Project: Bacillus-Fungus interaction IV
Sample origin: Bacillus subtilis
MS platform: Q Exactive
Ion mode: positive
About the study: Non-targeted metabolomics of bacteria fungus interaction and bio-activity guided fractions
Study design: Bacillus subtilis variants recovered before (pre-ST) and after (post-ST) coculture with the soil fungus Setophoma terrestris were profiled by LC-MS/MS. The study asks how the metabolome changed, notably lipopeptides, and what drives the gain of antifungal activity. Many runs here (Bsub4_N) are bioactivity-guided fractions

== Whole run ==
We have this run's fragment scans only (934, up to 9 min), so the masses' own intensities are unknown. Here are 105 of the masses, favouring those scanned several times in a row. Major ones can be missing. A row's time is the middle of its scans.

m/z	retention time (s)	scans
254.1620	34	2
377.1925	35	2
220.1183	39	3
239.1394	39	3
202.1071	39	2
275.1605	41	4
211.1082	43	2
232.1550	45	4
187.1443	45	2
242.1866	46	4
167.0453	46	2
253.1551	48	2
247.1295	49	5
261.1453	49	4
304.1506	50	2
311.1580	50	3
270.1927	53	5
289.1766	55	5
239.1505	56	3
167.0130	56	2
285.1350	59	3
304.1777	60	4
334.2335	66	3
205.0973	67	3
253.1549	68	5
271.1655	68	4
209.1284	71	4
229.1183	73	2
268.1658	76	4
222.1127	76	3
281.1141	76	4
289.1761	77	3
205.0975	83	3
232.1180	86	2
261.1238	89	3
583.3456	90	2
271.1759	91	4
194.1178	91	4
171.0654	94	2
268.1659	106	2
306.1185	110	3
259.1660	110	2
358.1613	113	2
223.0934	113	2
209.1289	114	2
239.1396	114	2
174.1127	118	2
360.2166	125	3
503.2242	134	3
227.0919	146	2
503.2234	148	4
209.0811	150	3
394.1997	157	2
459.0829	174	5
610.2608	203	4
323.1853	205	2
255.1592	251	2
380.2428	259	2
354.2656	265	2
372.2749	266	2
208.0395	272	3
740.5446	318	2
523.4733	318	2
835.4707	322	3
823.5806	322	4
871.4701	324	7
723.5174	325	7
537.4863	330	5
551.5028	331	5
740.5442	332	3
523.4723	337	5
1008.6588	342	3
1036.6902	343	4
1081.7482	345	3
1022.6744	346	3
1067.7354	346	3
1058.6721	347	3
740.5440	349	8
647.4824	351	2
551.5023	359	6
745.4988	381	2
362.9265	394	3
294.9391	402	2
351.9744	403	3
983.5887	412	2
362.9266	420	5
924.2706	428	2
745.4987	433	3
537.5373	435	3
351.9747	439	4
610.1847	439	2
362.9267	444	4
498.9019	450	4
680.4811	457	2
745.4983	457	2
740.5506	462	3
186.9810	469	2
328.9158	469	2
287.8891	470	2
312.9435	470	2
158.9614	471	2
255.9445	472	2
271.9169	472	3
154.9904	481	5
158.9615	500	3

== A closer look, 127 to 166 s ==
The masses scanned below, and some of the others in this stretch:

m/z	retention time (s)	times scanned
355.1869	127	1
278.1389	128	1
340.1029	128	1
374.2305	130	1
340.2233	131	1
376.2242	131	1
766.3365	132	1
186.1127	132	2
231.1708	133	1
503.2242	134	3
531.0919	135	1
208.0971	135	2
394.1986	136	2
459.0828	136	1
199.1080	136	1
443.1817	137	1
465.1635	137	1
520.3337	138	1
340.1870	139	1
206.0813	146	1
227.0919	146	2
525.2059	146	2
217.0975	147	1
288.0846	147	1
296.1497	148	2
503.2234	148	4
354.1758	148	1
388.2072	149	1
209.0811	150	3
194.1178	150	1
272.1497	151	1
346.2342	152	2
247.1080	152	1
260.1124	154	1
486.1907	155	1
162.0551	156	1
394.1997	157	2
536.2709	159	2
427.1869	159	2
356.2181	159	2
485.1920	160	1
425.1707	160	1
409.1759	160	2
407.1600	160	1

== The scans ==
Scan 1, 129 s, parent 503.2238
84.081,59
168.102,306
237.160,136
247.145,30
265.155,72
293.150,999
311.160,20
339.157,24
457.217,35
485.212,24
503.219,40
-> Tentative formulas, best first: C22H35N2O11+ 0.88; C26H35N2O6S+ 0.10. If right, neutral C22H34N2O11, [M+H]+. If C22H35N2O11+: peaks explained: 293.150 C15H21N2O4+, 265.155 C14H21N2O3+, 237.160 C13H21N2O2+, 168.102 C9H14NO2+, 84.081 C5H10N+.

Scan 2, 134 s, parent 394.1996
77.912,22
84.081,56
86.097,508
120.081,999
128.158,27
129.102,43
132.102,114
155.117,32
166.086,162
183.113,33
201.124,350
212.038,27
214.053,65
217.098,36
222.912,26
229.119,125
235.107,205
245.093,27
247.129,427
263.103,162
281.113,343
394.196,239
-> C19H28N3O6+; most likely C19H27N3O6 as [M+H]+. No structure assigned. Class: Polypeptides.
Assigned peaks: m/z 84.081 C5H10N+ | m/z 86.097 C5H12N+ | m/z 120.081 C8H10N+ | m/z 129.102 C6H13N2O+ | m/z 132.102 C6H14NO2+ | m/z 166.086 C9H12NO2+ | m/z 201.124 C9H17N2O3+ | m/z 229.119 C10H17N2O4+ | m/z 235.107 C12H15N2O3+ | m/z 247.129 C10H19N2O5+ | m/z 263.103 C13H15N2O4+ | m/z 281.113 C13H17N2O5+ | m/z 394.196 C19H28N3O6+ (precursor)
Structure candidates for C19H27N3O6 [M+H]+, most likely first: Phe-Asp-Ile, CCC(C)C(NC(=O)C(CC(=O)O)NC(=O)C(N)Cc1ccccc1)C(=O)O, p=19% | Phe-Asp-Leu, CC(C)CC(NC(=O)C(CC(=O)O)NC(=O)C(N)Cc1ccccc1)C(=O)O, p=13% | none of these, p=68%

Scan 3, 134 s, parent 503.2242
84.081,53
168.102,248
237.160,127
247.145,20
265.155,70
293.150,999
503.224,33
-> Tentative formulas, best first: C22H35N2O11+ 0.73. If right, neutral C22H34N2O11, [M+H]+. If C22H35N2O11+: peaks explained: 293.150 C15H21N2O4+, 265.155 C14H21N2O3+, 237.160 C13H21N2O2+, 168.102 C9H14NO2+, 84.081 C5H10N+.

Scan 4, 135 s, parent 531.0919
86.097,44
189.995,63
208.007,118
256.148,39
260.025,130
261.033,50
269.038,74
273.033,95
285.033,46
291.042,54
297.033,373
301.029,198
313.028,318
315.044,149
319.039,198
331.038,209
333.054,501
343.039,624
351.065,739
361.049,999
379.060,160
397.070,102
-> Tentative formulas, best first: C20H23N2O13S+ 0.59. If right, neutral C20H22N2O13S, [M+H]+. If C20H23N2O13S+: fragments: 397.070 C16H17N2O8S+, 379.060 C16H15N2O7S+, 361.049 C16H13N2O6S+, 351.065 C15H15N2O6S+, 333.054 C15H13N2O5S+, 331.038 C15H11N2O5S+, 319.039 C14H11N2O5S+, 315.044 C15H11N2O4S+, 291.042 C13H11N2O4S+, 285.033 C14H9N2O3S+, 273.033 C13H9N2O3S+, 269.038 C14H9N2O2S+, 260.025 C5H10NO11+, 208.007 C9H6NO3S+, 86.097 C5H12N+.

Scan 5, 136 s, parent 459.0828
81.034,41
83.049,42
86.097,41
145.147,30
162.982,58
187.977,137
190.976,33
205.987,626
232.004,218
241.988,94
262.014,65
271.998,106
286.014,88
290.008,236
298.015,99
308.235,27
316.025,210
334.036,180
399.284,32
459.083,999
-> By mass alone: 86.097 C5H12N+, 81.034 C5H5O+.

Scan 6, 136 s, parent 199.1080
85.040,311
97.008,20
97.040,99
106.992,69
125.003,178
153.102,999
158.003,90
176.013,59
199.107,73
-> C9H15N2O3+; most likely C9H14N2O3 as [M+H]+. No structure assigned. Class: Carboxylic acids and derivatives.
Assigned peaks: m/z 85.040 C3H5N2O+ | m/z 97.040 C4H5N2O+ | m/z 153.102 C8H13N2O+ loss of CH2O2 | m/z 199.107 C9H15N2O3+ (precursor)
Structure candidates for C9H14N2O3 [M+H]+, most likely first: 2-[(2-isocyanoacetyl)amino]-4-methylpentanoic acid, [C-]#[N+]CC(=O)NC(CC(C)C)C(=O)O, p=25% | 4-methyl-2-(2-oxo-1H-imidazol-3-yl)pentanoic acid, CC(C)CC(C(=O)O)n1cc[nH]c1=O, p=7% | none of these, p=68%

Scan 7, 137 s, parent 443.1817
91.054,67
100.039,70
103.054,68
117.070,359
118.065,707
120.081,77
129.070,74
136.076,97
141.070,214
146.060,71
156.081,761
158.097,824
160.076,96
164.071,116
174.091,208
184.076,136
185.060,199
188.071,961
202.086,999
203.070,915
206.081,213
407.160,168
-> C23H27N2O7+; most likely C23H26N2O7 as [M+H]+. No structure assigned.
Assigned peaks: m/z 91.054 C7H7+ | m/z 100.039 C4H6NO2+ | m/z 103.054 C8H7+ | m/z 117.070 C9H9+ | m/z 118.065 C8H8N+ | m/z 120.081 C8H10N+ | m/z 129.070 C10H9+ | m/z 136.076 C8H10NO+ | m/z 141.070 C11H9+ | m/z 146.060 C9H8NO+ | m/z 156.081 C11H10N+ | m/z 158.097 C11H12N+ | m/z 160.076 C10H10NO+ | m/z 164.071 C9H10NO2+ | m/z 174.091 C11H12NO+ | m/z 184.076 C12H10NO+ | m/z 185.060 C12H9O2+ | m/z 188.071 C11H10NO2+ | m/z 202.086 C12H12NO2+ | m/z 203.070 C12H11O3+ | m/z 206.081 C11H12NO3+ | m/z 407.160 C23H23N2O5+ loss of 2 H2O

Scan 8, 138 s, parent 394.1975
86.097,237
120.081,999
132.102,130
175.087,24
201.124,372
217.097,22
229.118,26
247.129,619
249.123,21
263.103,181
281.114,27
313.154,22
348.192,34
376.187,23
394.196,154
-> [M+H]+ of C19H27N3O6; a weak lead is Phe-Leu-Asp, CC(C)CC(NC(=O)C(N)Cc1ccccc1)C(=O)NC(CC(=O)O)C(=O)O or something close to it. Class: Carboxylic acids and derivatives.
Assigned peaks: m/z 86.097 C5H12N+ | m/z 120.081 C8H10N+ | m/z 132.102 C6H14NO2+ | m/z 201.124 C9H17N2O3+ | m/z 247.129 C10H19N2O5+ | m/z 263.103 C13H15N2O4+ | m/z 394.196 C19H28N3O6+ (precursor)

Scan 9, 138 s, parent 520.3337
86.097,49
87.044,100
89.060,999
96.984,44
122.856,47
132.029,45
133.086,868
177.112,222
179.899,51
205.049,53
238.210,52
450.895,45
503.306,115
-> Tentative: undecaethylene glycol (C22H46O12, [M+NH4]+), OCCOCCOCCOCCOCCOCCOCCOCCOCCOCCOCCO, or a close isomer. Belongs to Organic oxygen compounds > Organooxygen compounds.
Assigned peaks: m/z 87.044 C4H7O2+ | m/z 89.060 C4H9O2+ | m/z 133.086 C6H13O3+ | m/z 177.112 C8H17O4+ | m/z 503.306 C22H47O12+ loss of NH3

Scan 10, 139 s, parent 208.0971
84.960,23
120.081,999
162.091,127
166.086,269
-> N-acetylphenylalanine, C11H13NO3, [M+H]+, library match (level 2). SMILES CC(=O)NC(Cc1ccccc1)C(=O)O. (Organic acids and derivatives / Carboxylic acids and derivatives).
Assigned peaks: m/z 120.081 C8H10N+ phenylalanine immonium | m/z 162.091 C10H12NO+ loss of CH2O2 | m/z 166.086 C9H12NO2+ loss of C2H2O

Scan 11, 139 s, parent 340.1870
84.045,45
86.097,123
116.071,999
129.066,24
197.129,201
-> [M+H]+ of C16H25N3O5; a weak lead is CCC(C)C(NC(=O)C1CCC(=O)N1)C(=O)N1CCCC1C(=O)O or something close to it.
Assigned peaks: m/z 84.045 C4H6NO+ | m/z 86.097 C5H12N+ | m/z 116.071 C5H10NO2+ | m/z 197.129 C10H17N2O2+

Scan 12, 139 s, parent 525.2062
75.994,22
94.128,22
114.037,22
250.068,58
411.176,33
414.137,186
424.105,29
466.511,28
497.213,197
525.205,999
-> Precursor loses CO to 497.213. Tentative formulas, best first: C28H33N2O6S+ 0.14.

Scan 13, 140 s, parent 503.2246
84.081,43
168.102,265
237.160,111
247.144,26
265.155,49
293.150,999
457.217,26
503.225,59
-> Tentative formulas, best first: C22H35N2O11+ 0.71. If right, neutral C22H34N2O11, [M+H]+. If C22H35N2O11+: assigned product ions: 293.150 C15H21N2O4+, 265.155 C14H21N2O3+, 237.160 C13H21N2O2+, 168.102 C9H14NO2+, 84.081 C5H10N+.

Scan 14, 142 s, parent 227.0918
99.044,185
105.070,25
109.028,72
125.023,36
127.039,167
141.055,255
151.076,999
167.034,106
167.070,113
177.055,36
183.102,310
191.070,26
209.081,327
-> C11H15O5+; most likely C11H14O5 as [M+H]+. No structure assigned.
Assigned peaks: m/z 99.044 C5H7O2+ | m/z 109.028 C6H5O2+ | m/z 127.039 C6H7O3+ | m/z 141.055 C7H9O3+ loss of C4H6O2 | m/z 151.076 C9H11O2+ loss of C2H4O3 | m/z 167.034 C8H7O4+ loss of C3H8O | m/z 167.070 C9H11O3+ loss of C2H4O2 | m/z 183.102 C10H15O3+ loss of CO2 | m/z 209.081 C11H13O4+ loss of H2O
Structure candidates for C11H14O5 [M+H]+, most likely first: COC1=CC(=O)OC2(C)OCC(C)C(O)=C12, p=18% | Sarracenin, COC(=O)C1=COC2OC3CC1C2C(C)O3, p=11% | COC(=O)C1=COC2OC3OC(C)CC2C13, p=6% | COC(=O)C1=COC(C)C2COC(=O)CC12, p=3% | none of these, p=62%

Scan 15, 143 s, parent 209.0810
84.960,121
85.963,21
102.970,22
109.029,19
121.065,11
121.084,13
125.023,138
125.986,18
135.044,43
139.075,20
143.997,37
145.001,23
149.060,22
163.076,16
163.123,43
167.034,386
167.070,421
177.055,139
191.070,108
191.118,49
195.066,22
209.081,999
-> The ion is C11H13O4+.
Assigned peaks: m/z 109.029 C6H5O2+ | m/z 125.023 C6H5O3+ loss of C5H8O | m/z 135.044 C8H7O2+ loss of C3H6O2 | m/z 139.075 C8H11O2+ loss of C3H2O2 | m/z 149.060 C9H9O2+ loss of C2H4O2 | m/z 167.034 C8H7O4+ loss of C3H6 | m/z 167.070 C9H11O3+ loss of C2H2O | m/z 177.055 C10H9O3+ loss of CH4O | m/z 191.070 C11H11O3+ loss of H2O | m/z 195.066 C10H11O4+ loss of CH2 | m/z 209.081 C11H13O4+ (precursor)

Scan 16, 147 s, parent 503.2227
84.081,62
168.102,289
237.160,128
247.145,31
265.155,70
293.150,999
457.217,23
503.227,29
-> Tentative formulas, best first: C22H35N2O11+ 0.74. If right, neutral C22H34N2O11, [M+H]+. If C22H35N2O11+: assigned ions: 293.150 C15H21N2O4+, 265.155 C14H21N2O3+, 237.160 C13H21N2O2+, 168.102 C9H14NO2+, 84.081 C5H10N+.

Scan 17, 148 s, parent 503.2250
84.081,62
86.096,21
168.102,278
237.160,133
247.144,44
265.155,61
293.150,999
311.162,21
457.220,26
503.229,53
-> Tentative formulas, best first: C22H35N2O11+ 0.58; C23H39N2O6S2+ 0.33. If right, neutral C22H34N2O11, [M+H]+. If C22H35N2O11+: assigned product ions: 293.150 C15H21N2O4+, 265.155 C14H21N2O3+, 247.144 C14H19N2O2+, 237.160 C13H21N2O2+, 168.102 C9H14NO2+, 84.081 C5H10N+.

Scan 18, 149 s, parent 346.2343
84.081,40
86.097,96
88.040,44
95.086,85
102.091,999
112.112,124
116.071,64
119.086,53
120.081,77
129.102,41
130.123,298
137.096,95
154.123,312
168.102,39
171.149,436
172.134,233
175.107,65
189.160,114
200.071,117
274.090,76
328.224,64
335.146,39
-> C16H32N3O5+; most likely C16H31N3O5 as [M+H]+. No structure assigned. Class: Carboxylic acids and derivatives.
Assigned peaks: m/z 84.081 C5H10N+ | m/z 86.097 C5H12N+ | m/z 88.040 C3H6NO2+ | m/z 95.086 C7H11+ | m/z 102.091 C5H12NO+ | m/z 112.112 C7H14N+ | m/z 116.071 C5H10NO2+ | m/z 119.086 C9H11+ | m/z 120.081 C8H10N+ | m/z 129.102 C6H13N2O+ | m/z 130.123 C7H16NO+ | m/z 137.096 C9H13O+ | m/z 154.123 C9H16NO+ | m/z 171.149 C9H19N2O+ | m/z 172.134 C9H18NO2+ | m/z 175.107 C7H15N2O3+ | m/z 189.160 C9H21N2O2+ | m/z 328.224 C16H30N3O4+ loss of H2O

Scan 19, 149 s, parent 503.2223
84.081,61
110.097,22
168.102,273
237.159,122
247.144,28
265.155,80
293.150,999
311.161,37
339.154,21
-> By mass alone: 84.081 C5H10N+. Tentative formulas, best first: C26H35N2O6S+ 0.49; C22H35N2O11+ 0.41.

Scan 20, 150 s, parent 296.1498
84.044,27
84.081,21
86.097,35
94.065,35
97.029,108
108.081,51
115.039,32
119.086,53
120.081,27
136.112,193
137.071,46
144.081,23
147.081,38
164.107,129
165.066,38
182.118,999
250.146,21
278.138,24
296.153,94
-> The ion is C15H22NO5+.
Assigned peaks: m/z 97.029 C5H5O2+ | m/z 108.081 C7H10N+ | m/z 119.086 C9H11+ | m/z 136.112 C9H14N+ | m/z 164.107 C10H14NO+ | m/z 182.118 C10H16NO2+

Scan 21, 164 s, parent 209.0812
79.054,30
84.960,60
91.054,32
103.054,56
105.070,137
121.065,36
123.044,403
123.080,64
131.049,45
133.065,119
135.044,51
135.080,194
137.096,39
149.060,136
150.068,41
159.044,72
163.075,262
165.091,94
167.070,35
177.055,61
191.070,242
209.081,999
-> The ion is C11H13O4+.
Assigned peaks: m/z 79.054 C6H7+ | m/z 91.054 C7H7+ | m/z 103.054 C8H7+ | m/z 105.070 C8H9+ | m/z 121.065 C8H9O+ loss of C3H4O3 | m/z 123.044 C7H7O2+ loss of C4H6O2 | m/z 123.080 C8H11O+ loss of C3H2O3 | m/z 131.049 C9H7O+ loss of C2H6O3 | m/z 133.065 C9H9O+ loss of C2H4O3 | m/z 135.044 C8H7O2+ loss of C3H6O2 | m/z 135.080 C9H11O+ loss of C2H2O3 | m/z 137.096 C9H13O+ loss of C2O3 | m/z 149.060 C9H9O2+ loss of C2H4O2 | m/z 150.068 C9H10O2+• | m/z 159.044 C10H7O2+ | m/z 163.075 C10H11O2+ loss of CH2O2 | m/z 165.091 C10H13O2+ loss of CO2 | m/z 167.070 C9H11O3+ loss of C2H2O | m/z 177.055 C10H9O3+ loss of CH4O | m/z 191.070 C11H11O3+ loss of H2O | m/z 209.081 C11H13O4+ (precursor)

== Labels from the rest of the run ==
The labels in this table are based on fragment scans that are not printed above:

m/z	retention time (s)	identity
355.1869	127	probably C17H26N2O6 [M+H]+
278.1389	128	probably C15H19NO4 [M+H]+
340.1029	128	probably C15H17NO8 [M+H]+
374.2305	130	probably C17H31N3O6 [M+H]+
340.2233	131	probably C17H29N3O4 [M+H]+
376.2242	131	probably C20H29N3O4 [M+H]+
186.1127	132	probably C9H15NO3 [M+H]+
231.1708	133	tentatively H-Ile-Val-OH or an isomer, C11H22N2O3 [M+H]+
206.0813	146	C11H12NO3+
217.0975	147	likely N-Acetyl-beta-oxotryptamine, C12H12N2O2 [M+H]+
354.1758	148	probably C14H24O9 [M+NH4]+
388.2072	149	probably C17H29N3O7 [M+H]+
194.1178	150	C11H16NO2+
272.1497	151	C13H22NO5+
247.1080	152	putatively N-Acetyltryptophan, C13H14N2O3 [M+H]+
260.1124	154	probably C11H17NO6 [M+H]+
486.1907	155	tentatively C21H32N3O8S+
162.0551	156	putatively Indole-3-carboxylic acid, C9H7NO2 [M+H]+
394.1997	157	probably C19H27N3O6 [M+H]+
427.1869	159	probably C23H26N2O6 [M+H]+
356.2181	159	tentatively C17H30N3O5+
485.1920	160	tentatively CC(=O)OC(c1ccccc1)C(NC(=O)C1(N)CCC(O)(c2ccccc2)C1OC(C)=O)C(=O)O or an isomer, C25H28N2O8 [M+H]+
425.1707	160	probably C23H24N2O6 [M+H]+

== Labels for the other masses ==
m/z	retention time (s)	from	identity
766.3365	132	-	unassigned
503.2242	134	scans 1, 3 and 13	unassigned
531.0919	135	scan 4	unassigned
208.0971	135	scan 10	putatively N-acetylphenylalanine, C11H13NO3 [M+H]+
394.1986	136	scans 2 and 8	tentatively Phe-Leu-Asp or an isomer, C19H27N3O6 [M+H]+
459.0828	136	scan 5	unassigned
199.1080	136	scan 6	probably C9H14N2O3 [M+H]+
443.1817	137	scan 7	probably C23H26N2O7 [M+H]+
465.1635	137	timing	probably [M+Na]+ of the molecule that gives 443.1817 (C23H26N2O7)
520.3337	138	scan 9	tentatively undecaethylene glycol or an isomer, C22H46O12 [M+NH4]+, usually a lab contaminant
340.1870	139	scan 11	tentatively CCC(C)C(NC(=O)C1CCC(=O)N1)C(=O)N1CCCC1C(=O)O or an isomer, C16H25N3O5 [M+H]+
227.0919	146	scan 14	probably C11H14O5 [M+H]+
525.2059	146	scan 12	unassigned
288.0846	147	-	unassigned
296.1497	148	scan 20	C15H22NO5+
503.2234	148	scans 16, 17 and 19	unassigned
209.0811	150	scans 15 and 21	C11H13O4+
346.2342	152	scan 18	probably C16H31N3O5 [M+H]+
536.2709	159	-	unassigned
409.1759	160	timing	probably [M+H-H2O]+ of the molecule that gives 427.1869 (C23H26N2O6)
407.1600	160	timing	probably [M+H-H2O]+ of the molecule that gives 425.1707 (C23H24N2O6)

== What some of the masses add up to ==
- At 137 s, 2 masses probably come from one molecule, C23H26N2O7: 443.1817 [M+H]+ and 465.1635 [M+Na]+.
- At 159 s, 2 masses probably come from one molecule, C23H26N2O6: 427.1869 [M+H]+ and 409.1759 [M+H-H2O]+.
- At 160 s, 2 masses probably come from one molecule, C23H24N2O6: 425.1707 [M+H]+ and 407.1600 [M+H-H2O]+.